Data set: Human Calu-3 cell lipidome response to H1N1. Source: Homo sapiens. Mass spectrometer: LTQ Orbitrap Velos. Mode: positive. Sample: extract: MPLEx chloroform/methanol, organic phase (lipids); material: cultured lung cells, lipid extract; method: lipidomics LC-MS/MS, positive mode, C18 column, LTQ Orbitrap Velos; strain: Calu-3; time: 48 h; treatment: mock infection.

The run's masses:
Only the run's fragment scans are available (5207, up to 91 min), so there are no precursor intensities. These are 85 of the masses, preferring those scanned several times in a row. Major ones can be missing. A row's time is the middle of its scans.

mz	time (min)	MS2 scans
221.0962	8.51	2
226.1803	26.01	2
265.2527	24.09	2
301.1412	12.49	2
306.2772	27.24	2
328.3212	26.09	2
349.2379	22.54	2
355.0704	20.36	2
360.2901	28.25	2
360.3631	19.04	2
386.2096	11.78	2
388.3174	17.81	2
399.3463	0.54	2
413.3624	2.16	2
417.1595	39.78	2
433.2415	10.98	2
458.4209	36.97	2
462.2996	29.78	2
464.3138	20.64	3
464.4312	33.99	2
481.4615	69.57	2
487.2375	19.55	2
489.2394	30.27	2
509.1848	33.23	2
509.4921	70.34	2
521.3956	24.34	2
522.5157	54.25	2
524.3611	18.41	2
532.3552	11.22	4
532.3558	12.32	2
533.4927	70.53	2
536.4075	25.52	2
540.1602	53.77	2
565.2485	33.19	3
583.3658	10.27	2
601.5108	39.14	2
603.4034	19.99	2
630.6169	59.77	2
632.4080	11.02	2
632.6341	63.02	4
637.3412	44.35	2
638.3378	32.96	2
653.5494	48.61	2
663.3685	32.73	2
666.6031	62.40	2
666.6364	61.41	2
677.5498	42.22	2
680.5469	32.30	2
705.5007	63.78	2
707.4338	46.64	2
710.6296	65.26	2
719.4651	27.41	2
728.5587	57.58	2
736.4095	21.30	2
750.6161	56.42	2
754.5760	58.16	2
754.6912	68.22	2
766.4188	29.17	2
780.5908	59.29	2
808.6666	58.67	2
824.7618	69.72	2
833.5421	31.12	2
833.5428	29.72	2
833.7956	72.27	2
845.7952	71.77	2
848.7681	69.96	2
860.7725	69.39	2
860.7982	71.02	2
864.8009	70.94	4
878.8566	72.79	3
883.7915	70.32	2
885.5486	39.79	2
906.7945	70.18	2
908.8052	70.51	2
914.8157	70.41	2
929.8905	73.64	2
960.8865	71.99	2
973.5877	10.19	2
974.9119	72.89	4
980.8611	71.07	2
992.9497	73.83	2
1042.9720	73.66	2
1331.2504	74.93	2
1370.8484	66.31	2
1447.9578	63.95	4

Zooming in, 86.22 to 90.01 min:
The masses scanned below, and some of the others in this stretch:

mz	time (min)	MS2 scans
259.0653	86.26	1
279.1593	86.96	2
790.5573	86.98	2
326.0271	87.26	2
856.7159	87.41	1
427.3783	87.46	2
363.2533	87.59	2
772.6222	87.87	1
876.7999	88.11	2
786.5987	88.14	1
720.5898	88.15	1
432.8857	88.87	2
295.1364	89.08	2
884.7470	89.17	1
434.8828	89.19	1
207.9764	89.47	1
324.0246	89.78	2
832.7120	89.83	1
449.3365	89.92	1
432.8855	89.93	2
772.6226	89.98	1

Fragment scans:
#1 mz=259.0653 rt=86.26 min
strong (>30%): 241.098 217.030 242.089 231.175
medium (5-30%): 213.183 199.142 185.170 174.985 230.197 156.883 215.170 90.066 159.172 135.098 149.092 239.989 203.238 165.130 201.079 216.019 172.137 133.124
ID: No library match. No confident formula.

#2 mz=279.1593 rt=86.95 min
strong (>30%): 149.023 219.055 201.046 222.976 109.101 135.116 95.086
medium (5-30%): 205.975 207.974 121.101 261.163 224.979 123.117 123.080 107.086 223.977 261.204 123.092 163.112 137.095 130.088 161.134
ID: Composition C16H23O4+; not identified further.

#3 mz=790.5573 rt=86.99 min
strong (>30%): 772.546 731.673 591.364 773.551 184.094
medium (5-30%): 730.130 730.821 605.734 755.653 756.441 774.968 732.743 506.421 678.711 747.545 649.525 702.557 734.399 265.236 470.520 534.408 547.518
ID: Composition C42H81NO10P+; not identified further. This scan alone may not settle the call.

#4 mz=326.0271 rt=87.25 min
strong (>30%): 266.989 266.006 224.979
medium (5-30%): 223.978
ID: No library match. Ranked ion formulas (unconfirmed): C12H12N3O4S2+, score 0.27. Precursor loses C2H4O2 to 266.006.

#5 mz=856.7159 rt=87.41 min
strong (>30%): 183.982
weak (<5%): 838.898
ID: Best ion formula, uncertain: C50H99NO7P+. This scan alone may not settle the call. Much of the strong signal is not assigned to this ion.

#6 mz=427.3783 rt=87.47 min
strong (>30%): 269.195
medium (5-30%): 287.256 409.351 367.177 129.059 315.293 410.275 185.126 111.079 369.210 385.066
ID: Composition C26H51O4+; not identified further. This scan alone may not settle the call. Much of the strong signal is not assigned to this ion.

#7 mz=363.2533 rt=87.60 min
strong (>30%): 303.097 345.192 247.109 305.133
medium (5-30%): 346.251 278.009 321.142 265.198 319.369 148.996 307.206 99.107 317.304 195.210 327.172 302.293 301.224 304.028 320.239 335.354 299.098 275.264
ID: Best ion formula, uncertain: C22H35O4+. Much of the strong signal is not assigned to this ion.

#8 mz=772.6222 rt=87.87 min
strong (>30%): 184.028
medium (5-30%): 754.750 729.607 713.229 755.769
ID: A weak lead: PC 36:0, C44H88NO8P, [M+H-H2O]+. Estimated probability 0.56.
Annotated peaks:
  m/z 184.028 C8H9O3P+•

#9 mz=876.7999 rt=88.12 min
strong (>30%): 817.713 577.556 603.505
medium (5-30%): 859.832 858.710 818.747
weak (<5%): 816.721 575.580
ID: Best ion formula, uncertain: C55H106NO6+.

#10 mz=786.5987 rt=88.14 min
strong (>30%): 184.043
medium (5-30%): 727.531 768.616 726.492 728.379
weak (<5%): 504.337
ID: Best ion formula, uncertain: C44H85NO8P+. This scan alone may not settle the call. Estimated probability 0.79.

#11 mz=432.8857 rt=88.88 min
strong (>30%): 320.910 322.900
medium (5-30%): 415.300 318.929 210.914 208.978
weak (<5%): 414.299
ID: Reads as inorganic or metal-containing ion. This scan alone may not settle the call. Estimated probability 0.78.

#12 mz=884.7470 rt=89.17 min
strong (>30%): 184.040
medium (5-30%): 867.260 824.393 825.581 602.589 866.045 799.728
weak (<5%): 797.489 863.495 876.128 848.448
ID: Best ion formula, uncertain: C52H103NO7P+. This scan alone may not settle the call.

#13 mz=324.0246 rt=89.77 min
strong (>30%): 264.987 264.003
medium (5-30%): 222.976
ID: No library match. Ranked ion formulas (unconfirmed): C11H12NNaO7P+, score 0.24; C6H16NO10P2+, score 0.11. Precursor loses C2H4O2 to 264.003.

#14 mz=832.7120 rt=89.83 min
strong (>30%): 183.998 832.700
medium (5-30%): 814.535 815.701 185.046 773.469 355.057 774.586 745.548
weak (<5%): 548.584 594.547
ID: Best ion formula, uncertain: C50H94N3O6+. Another ion of the same compound would help confirm this.

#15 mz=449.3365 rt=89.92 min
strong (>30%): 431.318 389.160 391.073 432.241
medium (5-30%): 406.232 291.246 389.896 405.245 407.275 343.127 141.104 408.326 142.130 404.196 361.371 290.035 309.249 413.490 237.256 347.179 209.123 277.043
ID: Best ion formula, uncertain: C26H45N2O4+. This scan alone may not settle the call.

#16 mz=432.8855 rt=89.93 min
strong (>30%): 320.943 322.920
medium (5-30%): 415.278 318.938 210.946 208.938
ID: Reads as inorganic or metal-containing ion. This scan alone may not settle the call. Estimated probability 0.78.

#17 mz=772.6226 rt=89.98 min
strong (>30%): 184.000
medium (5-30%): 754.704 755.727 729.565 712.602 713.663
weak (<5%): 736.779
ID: A weak lead: PC 36:0, C44H88NO8P, [M+H-H2O]+. Estimated probability 0.56.
Annotated peaks:
  m/z 184.000 C3H7NO6P+
  m/z 712.602 C42H83NO5P+ loss of C2H4O2

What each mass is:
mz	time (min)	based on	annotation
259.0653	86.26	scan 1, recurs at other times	unlabelled (perhaps background, or a peak's tail)
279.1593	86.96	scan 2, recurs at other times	probably C16H23O4+ (perhaps background, or a peak's tail)
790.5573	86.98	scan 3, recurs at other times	probably C42H81NO10P+ (perhaps background, or a peak's tail)
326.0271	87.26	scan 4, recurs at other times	unlabelled (perhaps background, or a peak's tail)
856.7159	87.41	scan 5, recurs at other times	tentatively C50H99NO7P+ (the spectrum may be mixed) (perhaps background, or a peak's tail)
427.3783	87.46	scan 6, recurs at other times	probably C26H51O4+ (the spectrum may be mixed) (perhaps background, or a peak's tail)
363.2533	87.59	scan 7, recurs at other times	tentatively C22H35O4+ (the spectrum may be mixed) (perhaps background, or a peak's tail)
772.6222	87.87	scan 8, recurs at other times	tentatively PC 36:0, C44H88NO8P [M+H-H2O]+ (perhaps background, or a peak's tail)
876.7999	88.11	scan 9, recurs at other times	tentatively C55H106NO6+ (perhaps background, or a peak's tail)
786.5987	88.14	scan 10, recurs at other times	tentatively C44H85NO8P+ (perhaps background, or a peak's tail)
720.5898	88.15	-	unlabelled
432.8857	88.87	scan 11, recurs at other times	probably an inorganic or metal-containing ion (perhaps background, or a peak's tail)
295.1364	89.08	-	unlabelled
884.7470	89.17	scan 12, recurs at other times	tentatively C52H103NO7P+ (perhaps background, or a peak's tail)
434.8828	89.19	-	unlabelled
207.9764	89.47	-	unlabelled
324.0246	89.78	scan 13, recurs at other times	unlabelled (perhaps background, or a peak's tail)
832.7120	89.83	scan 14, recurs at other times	tentatively C50H94N3O6+ (perhaps background, or a peak's tail)
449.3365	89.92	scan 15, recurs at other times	tentatively C26H45N2O4+ (perhaps background, or a peak's tail)
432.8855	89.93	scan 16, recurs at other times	probably an inorganic or metal-containing ion (perhaps background, or a peak's tail)
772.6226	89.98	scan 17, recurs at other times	tentatively PC 36:0, C44H88NO8P [M+H-H2O]+ (perhaps background, or a peak's tail)